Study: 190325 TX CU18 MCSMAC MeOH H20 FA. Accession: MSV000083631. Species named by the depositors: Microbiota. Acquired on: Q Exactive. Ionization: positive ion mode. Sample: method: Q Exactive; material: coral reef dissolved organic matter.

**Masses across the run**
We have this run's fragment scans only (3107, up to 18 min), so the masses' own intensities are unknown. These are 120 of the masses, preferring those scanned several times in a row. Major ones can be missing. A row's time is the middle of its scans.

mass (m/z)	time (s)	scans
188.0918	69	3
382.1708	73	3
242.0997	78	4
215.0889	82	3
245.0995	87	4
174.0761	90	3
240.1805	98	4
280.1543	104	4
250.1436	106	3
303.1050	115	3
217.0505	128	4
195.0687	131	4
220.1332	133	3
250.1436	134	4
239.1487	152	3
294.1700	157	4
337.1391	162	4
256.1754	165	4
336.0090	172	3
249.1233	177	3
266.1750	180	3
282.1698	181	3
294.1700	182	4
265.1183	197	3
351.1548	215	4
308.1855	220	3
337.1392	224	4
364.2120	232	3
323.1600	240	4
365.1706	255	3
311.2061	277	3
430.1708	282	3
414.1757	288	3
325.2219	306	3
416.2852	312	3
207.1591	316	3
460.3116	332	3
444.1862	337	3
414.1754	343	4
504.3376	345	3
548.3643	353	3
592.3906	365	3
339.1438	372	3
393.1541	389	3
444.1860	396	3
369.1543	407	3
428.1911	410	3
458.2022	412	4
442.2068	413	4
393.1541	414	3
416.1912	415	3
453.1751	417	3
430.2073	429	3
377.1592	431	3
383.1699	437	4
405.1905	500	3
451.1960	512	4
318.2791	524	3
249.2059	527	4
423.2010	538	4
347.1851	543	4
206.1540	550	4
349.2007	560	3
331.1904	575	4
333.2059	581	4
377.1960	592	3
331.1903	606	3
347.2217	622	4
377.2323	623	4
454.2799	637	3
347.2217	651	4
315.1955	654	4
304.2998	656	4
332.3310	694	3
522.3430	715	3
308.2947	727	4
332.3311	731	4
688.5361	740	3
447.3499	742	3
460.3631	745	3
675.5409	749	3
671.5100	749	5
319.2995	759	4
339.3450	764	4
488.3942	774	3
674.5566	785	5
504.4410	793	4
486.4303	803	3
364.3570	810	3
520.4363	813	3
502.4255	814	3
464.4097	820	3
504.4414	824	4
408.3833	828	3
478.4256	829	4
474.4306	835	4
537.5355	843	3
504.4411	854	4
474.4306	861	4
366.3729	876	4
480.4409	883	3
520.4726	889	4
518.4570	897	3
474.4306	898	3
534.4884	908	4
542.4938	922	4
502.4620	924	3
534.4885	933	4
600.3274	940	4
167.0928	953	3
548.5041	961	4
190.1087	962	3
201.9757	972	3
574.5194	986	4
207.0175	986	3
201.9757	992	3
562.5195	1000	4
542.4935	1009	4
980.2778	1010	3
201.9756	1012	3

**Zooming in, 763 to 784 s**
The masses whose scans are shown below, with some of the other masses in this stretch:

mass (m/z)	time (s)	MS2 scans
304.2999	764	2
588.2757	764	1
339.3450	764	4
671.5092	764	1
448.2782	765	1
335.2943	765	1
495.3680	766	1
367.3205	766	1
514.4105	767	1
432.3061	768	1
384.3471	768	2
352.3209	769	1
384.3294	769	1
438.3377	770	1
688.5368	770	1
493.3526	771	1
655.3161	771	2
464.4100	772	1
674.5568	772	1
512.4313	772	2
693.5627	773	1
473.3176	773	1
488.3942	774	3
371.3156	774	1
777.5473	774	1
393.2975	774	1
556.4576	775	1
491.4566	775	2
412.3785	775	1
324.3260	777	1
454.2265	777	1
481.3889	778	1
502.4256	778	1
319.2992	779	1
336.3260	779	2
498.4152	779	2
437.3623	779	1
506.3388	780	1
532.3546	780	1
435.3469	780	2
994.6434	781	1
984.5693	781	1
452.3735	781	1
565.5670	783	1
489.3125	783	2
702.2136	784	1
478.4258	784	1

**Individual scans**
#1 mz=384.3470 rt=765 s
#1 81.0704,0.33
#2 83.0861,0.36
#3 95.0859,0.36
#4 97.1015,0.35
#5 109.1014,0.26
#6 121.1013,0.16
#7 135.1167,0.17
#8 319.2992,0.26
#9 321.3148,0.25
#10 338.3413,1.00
C23H46NO3+; most likely C23H45NO3 as [M+H]+. No structure assigned. (p = 0.97).
Fragment ions: 135.1167 C10H15+; 121.1013 C9H13+; 109.1014 C8H13+; 97.1015 C7H13+; 95.0859 C7H11+; 83.0861 C6H11+; 81.0704 C6H9+
Ranked candidates for C23H45NO3 [M+H]+: 0.14 23-amino-23-oxotricosanoic acid, NC(=O)CCCCCCCCCCCCCCCCCCCCCC(=O)O; 0.86 something else

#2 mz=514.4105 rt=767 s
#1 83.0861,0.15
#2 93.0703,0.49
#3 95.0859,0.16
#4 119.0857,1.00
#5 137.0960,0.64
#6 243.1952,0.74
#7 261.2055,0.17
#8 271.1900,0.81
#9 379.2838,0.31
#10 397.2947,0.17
C29H56NO6+; most likely C29H52O6 as [M+NH4]+. No structure assigned. (p = 0.97).
Fragment ions: 397.2947 C23H41O5+ loss of C6H15NO; 243.1952 C14H27O3+; 137.0960 C9H13O+; 119.0857 C9H11+; 95.0859 C7H11+; 93.0703 C7H9+; 83.0861 C6H11+

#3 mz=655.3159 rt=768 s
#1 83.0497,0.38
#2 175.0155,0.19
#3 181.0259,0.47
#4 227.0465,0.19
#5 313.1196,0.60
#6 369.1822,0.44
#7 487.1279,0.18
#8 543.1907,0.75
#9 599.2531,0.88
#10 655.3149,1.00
Small ions: 83.0497 C5H7O+. No formula scored well. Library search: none.

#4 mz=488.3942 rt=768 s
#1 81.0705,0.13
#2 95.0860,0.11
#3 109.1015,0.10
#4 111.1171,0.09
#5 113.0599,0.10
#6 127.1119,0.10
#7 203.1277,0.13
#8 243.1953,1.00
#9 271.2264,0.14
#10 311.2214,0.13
C27H54NO6+; most likely C27H50O6 as [M+NH4]+. No structure assigned. This scan alone may not settle the call. (p = 0.85).
Fragment ions: 271.2264 C16H31O3+; 243.1953 C14H27O3+; 203.1277 C10H19O4+; 127.1119 C8H15O+; 113.0599 C6H9O2+; 111.1171 C8H15+; 109.1015 C8H13+; 95.0860 C7H11+; 81.0705 C6H9+

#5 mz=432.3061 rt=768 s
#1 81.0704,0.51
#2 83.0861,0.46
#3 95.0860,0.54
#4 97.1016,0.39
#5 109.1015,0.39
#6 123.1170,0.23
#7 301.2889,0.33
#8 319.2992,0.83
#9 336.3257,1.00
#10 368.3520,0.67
Small ions: 123.1170 C9H15+, 109.1015 C8H13+, 97.1016 C7H13+, 95.0860 C7H11+, 83.0861 C6H11+, 81.0704 C6H9+. No formula scored well. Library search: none.

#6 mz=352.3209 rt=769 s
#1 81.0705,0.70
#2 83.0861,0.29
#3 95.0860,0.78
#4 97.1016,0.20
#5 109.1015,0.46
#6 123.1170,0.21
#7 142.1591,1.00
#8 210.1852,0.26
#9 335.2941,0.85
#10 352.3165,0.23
The ion is C22H42NO2+. (p = 0.93).
Fragment ions: 210.1852 C13H24NO+ loss of C9H18O; 142.1591 C9H20N+; 123.1170 C9H15+; 109.1015 C8H13+; 97.1016 C7H13+; 95.0860 C7H11+; 83.0861 C6H11+; 81.0705 C6H9+

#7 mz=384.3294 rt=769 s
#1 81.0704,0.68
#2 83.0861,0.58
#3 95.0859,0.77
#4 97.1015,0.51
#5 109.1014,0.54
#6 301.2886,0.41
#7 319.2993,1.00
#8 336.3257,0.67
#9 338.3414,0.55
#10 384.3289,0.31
C23H46NOS+; most likely C23H45NOS as [M+H]+. No structure assigned. (p = 0.85).
Fragment ions: 384.3289 C23H46NOS+ precursor; 109.1014 C8H13+; 97.1015 C7H13+; 95.0859 C7H11+; 83.0861 C6H11+; 81.0704 C6H9+

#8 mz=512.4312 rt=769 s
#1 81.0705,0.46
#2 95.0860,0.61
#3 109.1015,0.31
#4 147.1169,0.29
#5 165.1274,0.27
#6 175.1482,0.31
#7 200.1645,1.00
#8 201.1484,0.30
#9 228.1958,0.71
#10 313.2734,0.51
The ion is C30H58NO5+. (p = 0.91).
Fragment ions: 228.1958 C13H26NO2+; 201.1484 C11H21O3+; 200.1645 C11H22NO2+; 175.1482 C13H19+; 165.1274 C11H17O+; 147.1169 C11H15+; 109.1015 C8H13+; 95.0860 C7H11+; 81.0705 C6H9+

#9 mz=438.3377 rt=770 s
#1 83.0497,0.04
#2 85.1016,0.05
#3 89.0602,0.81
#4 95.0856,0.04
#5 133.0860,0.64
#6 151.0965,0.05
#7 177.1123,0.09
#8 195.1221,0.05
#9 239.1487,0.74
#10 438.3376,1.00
Small ions: 151.0965 C6H15O4+, 133.0860 C6H13O3+, 95.0856 C7H11+, 89.0602 C4H9O2+, 85.1016 C6H13+. Possible markers: 133.0860 (polyethylene glycol unit), 89.0602 (polyethylene glycol unit). No formula scored well. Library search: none.

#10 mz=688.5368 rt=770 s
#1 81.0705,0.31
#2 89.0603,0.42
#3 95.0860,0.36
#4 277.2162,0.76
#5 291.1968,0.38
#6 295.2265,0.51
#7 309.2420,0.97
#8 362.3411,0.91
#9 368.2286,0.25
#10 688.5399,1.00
Small ions: 95.0860 C7H11+, 89.0603 C4H9O2+, 81.0705 C6H9+. Possible markers: 89.0603 (polyethylene glycol unit). No formula scored well. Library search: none.

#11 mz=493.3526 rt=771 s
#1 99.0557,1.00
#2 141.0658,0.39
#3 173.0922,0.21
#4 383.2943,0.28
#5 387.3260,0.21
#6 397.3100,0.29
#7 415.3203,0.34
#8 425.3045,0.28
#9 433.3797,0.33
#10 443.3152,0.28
Ion formula probably C29H49O6+.

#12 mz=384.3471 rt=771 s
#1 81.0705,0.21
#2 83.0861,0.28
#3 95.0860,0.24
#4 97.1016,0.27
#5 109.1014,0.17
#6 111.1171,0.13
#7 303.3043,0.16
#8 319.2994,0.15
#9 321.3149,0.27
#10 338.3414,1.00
C23H46NO3+; most likely C23H45NO3 as [M+H]+. No structure assigned. (p = 0.98).
Fragment ions: 319.2994 C22H39O+; 111.1171 C8H15+; 109.1014 C8H13+; 97.1016 C7H13+; 95.0860 C7H11+; 83.0861 C6H11+; 81.0705 C6H9+
Ranked candidates for C23H45NO3 [M+H]+: 0.14 23-amino-23-oxotricosanoic acid, NC(=O)CCCCCCCCCCCCCCCCCCCCCC(=O)O; 0.86 something else

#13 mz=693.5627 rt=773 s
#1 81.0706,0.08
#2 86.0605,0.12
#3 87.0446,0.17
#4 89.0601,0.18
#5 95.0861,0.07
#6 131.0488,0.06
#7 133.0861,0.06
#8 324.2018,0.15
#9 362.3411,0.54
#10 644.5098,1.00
Small ions: 133.0861 C6H13O3+, 95.0861 C7H11+, 89.0601 C4H9O2+, 87.0446 C4H7O2+, 86.0605 C4H8NO+. Possible markers: 89.0601 (polyethylene glycol unit). No formula scored well. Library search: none.

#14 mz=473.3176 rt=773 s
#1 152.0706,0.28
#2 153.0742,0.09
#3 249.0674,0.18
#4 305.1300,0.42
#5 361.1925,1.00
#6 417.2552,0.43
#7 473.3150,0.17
C29H46O3P+; most likely C29H45O3P as [M+H]+. No structure assigned. (p = 0.90).
Fragment ions: 473.3150 C29H46O3P+ precursor; 417.2552 C25H38O3P+ loss of C4H8; 361.1925 C21H30O3P+ loss of C8H16; 305.1300 C17H22O3P+ loss of C12H24; 249.0674 C13H14O3P+
Ranked candidates for C29H45O3P [M+H]+: 0.25 CC(C)(C)c1ccc(OP(C)(=O)Oc2ccc(C(C)(C)C)cc2C(C)(C)C)c(C(C)(C)C)c1; 0.14 bis(2,4-ditert-butylphenyl) methyl phosphite, COP(Oc1ccc(C(C)(C)C)cc1C(C)(C)C)Oc1ccc(C(C)(C)C)cc1C(C)(C)C; 0.11 Cc1cc(C(C)(C)C)c(OP(O)Oc2ccc(C(C)(C)C)cc2C(C)(C)C)c(C(C)(C)C)c1; 0.50 something else

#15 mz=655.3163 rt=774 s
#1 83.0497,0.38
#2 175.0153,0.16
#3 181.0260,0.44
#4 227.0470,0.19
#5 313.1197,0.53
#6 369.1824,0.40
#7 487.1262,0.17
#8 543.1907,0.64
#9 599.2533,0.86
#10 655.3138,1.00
Small ions: 83.0497 C5H7O+. No formula scored well. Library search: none.

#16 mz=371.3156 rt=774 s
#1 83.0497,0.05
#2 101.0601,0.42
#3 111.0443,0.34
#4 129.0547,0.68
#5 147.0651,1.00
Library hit: Di(2-ethylhexyl) adipate; C22H42O4; [M+H]+; CCCCC(CC)COC(=O)CCCCC(=O)OCC(CC)CCCC.
Fragment ions: 147.0651 C6H11O4+; 129.0547 C6H9O3+; 111.0443 C6H7O2+; 101.0601 C5H9O2+

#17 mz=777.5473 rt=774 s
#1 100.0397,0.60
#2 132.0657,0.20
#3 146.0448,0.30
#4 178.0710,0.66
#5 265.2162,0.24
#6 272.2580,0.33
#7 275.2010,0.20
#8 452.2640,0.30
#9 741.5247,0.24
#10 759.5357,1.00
Ion formula probably C40H77N2O12+. (p = 0.57).
Fragment ions: 275.2010 C18H27O2+; 265.2162 C17H29O2+; 178.0710 C6H12NO5+; 146.0448 C5H8NO4+; 132.0657 C5H10NO3+; 100.0397 C4H6NO2+

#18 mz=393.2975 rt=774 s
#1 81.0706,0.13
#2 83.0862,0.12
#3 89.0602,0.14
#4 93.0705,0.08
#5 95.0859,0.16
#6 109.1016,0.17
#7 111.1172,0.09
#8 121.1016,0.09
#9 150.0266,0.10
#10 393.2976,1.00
Comes out with scan 16, and the two masses fit one molecule, C22H42O4, as [M+H]+ there and [M+Na]+ here. Tentatively Di(2-ethylhexyl) adipate, CCCCC(CC)COC(=O)CCCCC(=O)OCC(CC)CCCC (C22H42O4, [M+Na]+). Another ion of the same compound would help confirm this. (p = 0.66).
Fragment ions: 393.2976 C22H42NaO4+ precursor; 121.1016 C9H13+; 111.1172 C8H15+; 109.1016 C8H13+; 95.0859 C7H11+; 93.0705 C7H9+; 83.0862 C6H11+; 81.0706 C6H9+

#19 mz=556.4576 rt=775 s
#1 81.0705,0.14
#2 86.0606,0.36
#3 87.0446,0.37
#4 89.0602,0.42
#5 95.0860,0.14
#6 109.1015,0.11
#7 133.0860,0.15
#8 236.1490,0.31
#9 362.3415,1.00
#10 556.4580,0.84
Ion formula probably C32H62NO6+. This spectrum alone may not be enough to confirm it. (p = 0.67).
Fragment ions: 556.4580 C32H62NO6+ precursor; 362.3415 C24H44NO+ loss of C8H18O5; 236.1490 C10H22NO5+; 109.1015 C8H13+; 95.0860 C7H11+; 87.0446 C4H7O2+; 86.0606 C4H8NO+; 81.0705 C6H9+

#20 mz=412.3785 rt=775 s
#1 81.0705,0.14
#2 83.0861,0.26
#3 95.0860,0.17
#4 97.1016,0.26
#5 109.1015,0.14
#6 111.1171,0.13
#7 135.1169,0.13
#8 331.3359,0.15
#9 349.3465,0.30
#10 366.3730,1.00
C25H50NO3+; most likely C25H49NO3 as [M+H]+. No structure assigned. (p = 0.96).
Fragment ions: 366.3730 C24H48NO+ loss of CH2O2; 349.3465 C24H45O+ loss of CH5NO2; 331.3359 C24H43+; 135.1169 C10H15+; 111.1171 C8H15+; 109.1015 C8H13+; 97.1016 C7H13+; 95.0860 C7H11+; 83.0861 C6H11+; 81.0705 C6H9+
Ranked candidates for C25H49NO3 [M+H]+: 0.10 25-amino-25-oxopentacosanoic acid, NC(=O)CCCCCCCCCCCCCCCCCCCCCCCC(=O)O; 0.90 something else

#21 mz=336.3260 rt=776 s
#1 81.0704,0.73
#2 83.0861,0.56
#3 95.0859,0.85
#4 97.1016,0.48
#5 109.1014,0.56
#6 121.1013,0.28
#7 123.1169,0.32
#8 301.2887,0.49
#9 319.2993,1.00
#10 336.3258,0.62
The ion is C22H42NO+. (p = 0.99).
Fragment ions: 336.3258 C22H42NO+ precursor; 301.2887 C22H37+ loss of H2O + NH3; 123.1169 C9H15+; 121.1013 C9H13+; 109.1014 C8H13+; 97.1016 C7H13+; 95.0859 C7H11+; 83.0861 C6H11+; 81.0704 C6H9+

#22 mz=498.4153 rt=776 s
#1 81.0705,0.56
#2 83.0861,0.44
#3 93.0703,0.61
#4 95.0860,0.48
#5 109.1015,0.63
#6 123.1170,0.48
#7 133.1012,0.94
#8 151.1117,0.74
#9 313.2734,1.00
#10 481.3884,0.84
C29H56NO5+; most likely C29H52O5 as [M+NH4]+. No structure assigned. (p = 0.98).
Fragment ions: 481.3884 C29H53O5+ loss of NH3; 151.1117 C10H15O+; 133.1012 C10H13+; 123.1170 C9H15+; 109.1015 C8H13+; 95.0860 C7H11+; 93.0703 C7H9+; 83.0861 C6H11+; 81.0705 C6H9+

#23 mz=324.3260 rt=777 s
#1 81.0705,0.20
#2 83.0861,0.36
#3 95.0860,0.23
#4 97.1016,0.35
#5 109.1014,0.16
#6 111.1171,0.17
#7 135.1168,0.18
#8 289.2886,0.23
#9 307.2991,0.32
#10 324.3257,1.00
Probably FA 21:1 amide, C21H41NO, as [M+H]+. (p = 0.73).
Fragment ions: 324.3257 C21H42NO+ precursor; 135.1168 C10H15+; 111.1171 C8H15+; 109.1014 C8H13+; 97.1016 C7H13+; 95.0860 C7H11+; 83.0861 C6H11+; 81.0705 C6H9+

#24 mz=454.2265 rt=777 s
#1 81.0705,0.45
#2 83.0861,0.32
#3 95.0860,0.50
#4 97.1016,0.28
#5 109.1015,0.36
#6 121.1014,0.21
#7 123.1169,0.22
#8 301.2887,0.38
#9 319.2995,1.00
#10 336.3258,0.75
Small ions: 123.1169 C9H15+, 121.1014 C9H13+, 109.1015 C8H13+, 97.1016 C7H13+, 95.0860 C7H11+, 83.0861 C6H11+, 81.0705 C6H9+. No formula scored well. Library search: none.

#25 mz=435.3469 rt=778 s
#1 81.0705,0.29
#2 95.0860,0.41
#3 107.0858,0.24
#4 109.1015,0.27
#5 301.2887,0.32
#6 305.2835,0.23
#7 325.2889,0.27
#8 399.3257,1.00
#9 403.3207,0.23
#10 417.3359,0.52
The ion is C27H47O4+. (p = 1.00).
Fragment ions: 403.3207 C26H43O3+ loss of CH4O; 399.3257 C27H43O2+ loss of 2 H2O; 325.2889 C24H37+; 301.2887 C22H37+ loss of C5H10O4; 109.1015 C8H13+; 107.0858 C8H11+; 95.0860 C7H11+; 81.0705 C6H9+

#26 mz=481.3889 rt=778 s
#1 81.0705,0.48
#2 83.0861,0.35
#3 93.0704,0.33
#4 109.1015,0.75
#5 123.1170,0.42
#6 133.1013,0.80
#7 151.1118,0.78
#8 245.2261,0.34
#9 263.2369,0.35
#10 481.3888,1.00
Appears at about the same time as scan 22, and together they fit one molecule, C29H52O5, as [M+NH4]+ there and [M+H]+ here. The ion is then C29H53O5+.
Fragment ions: 481.3888 C29H53O5+ precursor; 263.2369 C18H31O+; 245.2261 C18H29+; 151.1118 C10H15O+; 133.1013 C10H13+; 123.1170 C9H15+; 109.1015 C8H13+; 93.0704 C7H9+; 83.0861 C6H11+; 81.0705 C6H9+

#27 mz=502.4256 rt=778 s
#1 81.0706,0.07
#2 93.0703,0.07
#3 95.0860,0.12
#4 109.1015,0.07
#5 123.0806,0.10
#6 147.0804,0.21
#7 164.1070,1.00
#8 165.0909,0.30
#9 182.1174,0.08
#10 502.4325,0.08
The ion is C32H56NO3+. (p = 0.94).
Fragment ions: 502.4325 C32H56NO3+ precursor; 182.1174 C10H16NO2+; 165.0909 C10H13O2+; 164.1070 C10H14NO+; 147.0804 C10H11O+; 123.0806 C8H11O+; 109.1015 C8H13+; 95.0860 C7H11+; 93.0703 C7H9+; 81.0706 C6H9+

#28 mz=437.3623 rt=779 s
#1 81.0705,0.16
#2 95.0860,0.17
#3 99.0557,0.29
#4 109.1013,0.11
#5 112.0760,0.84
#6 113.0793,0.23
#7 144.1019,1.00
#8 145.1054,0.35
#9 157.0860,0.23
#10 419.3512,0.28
Ion formula probably C27H49O4+. Much of the strong signal is not assigned to this ion.

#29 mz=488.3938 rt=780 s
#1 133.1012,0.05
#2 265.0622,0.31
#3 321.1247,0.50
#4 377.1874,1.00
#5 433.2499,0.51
The ion is C27H54NO6+. This scan alone may not settle the call. Much of the strong signal is not assigned to this ion.

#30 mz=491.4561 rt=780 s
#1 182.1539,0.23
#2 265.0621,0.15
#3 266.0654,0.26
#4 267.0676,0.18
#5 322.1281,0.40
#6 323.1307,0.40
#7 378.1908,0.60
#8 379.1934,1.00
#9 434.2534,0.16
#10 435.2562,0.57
Ion formula probably C31H59N2O2+. This scan alone may not settle the call. Much of the strong signal is not assigned to this ion.

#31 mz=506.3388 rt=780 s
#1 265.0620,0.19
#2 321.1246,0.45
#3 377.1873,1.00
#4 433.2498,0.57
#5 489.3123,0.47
Ion formula probably C29H49NO4P+.

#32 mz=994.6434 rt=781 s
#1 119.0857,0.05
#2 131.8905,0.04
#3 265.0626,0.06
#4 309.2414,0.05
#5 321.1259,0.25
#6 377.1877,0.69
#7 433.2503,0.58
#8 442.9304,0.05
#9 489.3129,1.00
C58H94NO8P2+; most likely C29H45O4P as [2M+NH4]+. No structure assigned. (p = 0.89). Class: Organic phosphoric acids and derivatives. Another ion of the same compound would help confirm this.
Fragment ions: 433.2503 C25H38O4P+; 377.1877 C21H30O4P+; 321.1259 C17H22O4P+; 265.0626 C13H14O4P+; 119.0857 C9H11+

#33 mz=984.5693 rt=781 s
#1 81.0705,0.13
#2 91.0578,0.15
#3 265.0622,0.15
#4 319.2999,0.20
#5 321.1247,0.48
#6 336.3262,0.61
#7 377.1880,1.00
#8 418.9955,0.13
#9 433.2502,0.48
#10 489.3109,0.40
Small ions: 81.0705 C6H9+. No formula scored well. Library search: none.

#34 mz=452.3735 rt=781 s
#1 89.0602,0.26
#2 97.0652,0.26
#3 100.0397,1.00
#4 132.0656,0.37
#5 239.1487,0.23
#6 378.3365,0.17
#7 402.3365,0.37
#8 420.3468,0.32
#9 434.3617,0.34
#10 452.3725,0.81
Ion formula probably C27H50NO4+. (p = 0.86).
Fragment ions: 452.3725 C27H50NO4+ precursor; 402.3365 C26H44NO2+; 378.3365 C24H44NO2+ loss of C3H6O2; 132.0656 C5H10NO3+; 100.0397 C4H6NO2+; 97.0652 C6H9O+

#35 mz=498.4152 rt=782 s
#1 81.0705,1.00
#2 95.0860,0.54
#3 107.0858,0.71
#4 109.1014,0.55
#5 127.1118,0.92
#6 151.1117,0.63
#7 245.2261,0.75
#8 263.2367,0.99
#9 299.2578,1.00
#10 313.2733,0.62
C29H56NO5+; most likely C29H52O5 as [M+NH4]+. No structure assigned. (p = 0.84).
Fragment ions: 263.2367 C18H31O+; 245.2261 C18H29+; 151.1117 C10H15O+; 127.1118 C8H15O+; 109.1014 C8H13+; 107.0858 C8H11+; 95.0860 C7H11+; 81.0705 C6H9+

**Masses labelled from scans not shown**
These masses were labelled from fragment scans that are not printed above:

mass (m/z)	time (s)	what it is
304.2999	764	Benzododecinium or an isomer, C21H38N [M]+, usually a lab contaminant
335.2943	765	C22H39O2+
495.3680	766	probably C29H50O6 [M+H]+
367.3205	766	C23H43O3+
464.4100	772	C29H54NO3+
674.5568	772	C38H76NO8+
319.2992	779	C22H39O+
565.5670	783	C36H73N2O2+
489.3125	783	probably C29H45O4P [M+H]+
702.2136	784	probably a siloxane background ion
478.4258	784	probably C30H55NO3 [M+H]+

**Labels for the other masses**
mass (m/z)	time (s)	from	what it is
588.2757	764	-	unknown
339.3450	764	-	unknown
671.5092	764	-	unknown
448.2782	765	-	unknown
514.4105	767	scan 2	probably C29H52O6 [M+NH4]+
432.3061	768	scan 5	unknown
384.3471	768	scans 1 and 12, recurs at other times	probably C23H45NO3 [M+H]+ (perhaps background, or a peak's tail)
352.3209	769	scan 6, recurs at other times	C22H42NO2+ (perhaps background, or a peak's tail)
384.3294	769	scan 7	probably C23H45NOS [M+H]+
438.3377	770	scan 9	unknown
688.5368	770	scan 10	unknown
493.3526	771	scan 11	tentatively C29H49O6+
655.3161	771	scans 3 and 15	unknown
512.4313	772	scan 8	C30H58NO5+
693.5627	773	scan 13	unknown
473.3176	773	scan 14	probably C29H45O3P [M+H]+
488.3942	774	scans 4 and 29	probably C27H50O6 [M+NH4]+
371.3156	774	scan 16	putatively Di(2-ethylhexyl) adipate, C22H42O4 [M+H]+, usually a lab contaminant
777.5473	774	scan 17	tentatively C40H77N2O12+
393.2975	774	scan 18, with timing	probably [M+Na]+ of the molecule that gives 371.3156 (putatively Di(2-ethylhexyl) adipate), usually a lab contaminant
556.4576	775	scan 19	tentatively C32H62NO6+
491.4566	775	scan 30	tentatively C31H59N2O2+ (the spectrum may be mixed)
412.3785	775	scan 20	probably C25H49NO3 [M+H]+
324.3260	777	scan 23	likely FA 21:1 amide, C21H41NO [M+H]+
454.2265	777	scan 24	unknown
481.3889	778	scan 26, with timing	probably [M+H]+ of the molecule that gives 498.4152 (C29H52O5)
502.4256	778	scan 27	C32H56NO3+
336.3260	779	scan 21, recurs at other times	C22H42NO+ (perhaps background, or a peak's tail)
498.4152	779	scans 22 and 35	probably C29H52O5 [M+NH4]+
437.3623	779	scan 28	tentatively C27H49O4+ (the spectrum may be mixed)
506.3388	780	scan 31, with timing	probably [M+NH4]+ of the molecule that gives 489.3125 (C29H45O4P)
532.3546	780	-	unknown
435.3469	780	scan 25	C27H47O4+
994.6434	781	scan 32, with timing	probably [2M+NH4]+ of the molecule that gives 489.3125 (C29H45O4P)
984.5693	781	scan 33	unknown
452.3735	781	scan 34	tentatively C27H50NO4+

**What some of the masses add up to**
- At 774 s, 2 masses probably come from one molecule, putatively Di(2-ethylhexyl) adipate (C22H42O4), usually a lab contaminant: 371.3156 [M+H]+ and 393.2975 [M+Na]+.
- At 779 s, 2 masses probably come from one molecule, C29H52O5: 498.4152 [M+NH4]+ and 481.3889 [M+H]+.
- At 783 s, 3 masses probably come from one molecule, C29H45O4P: 489.3125 [M+H]+, 506.3388 [M+NH4]+ and 994.6434 [2M+NH4]+.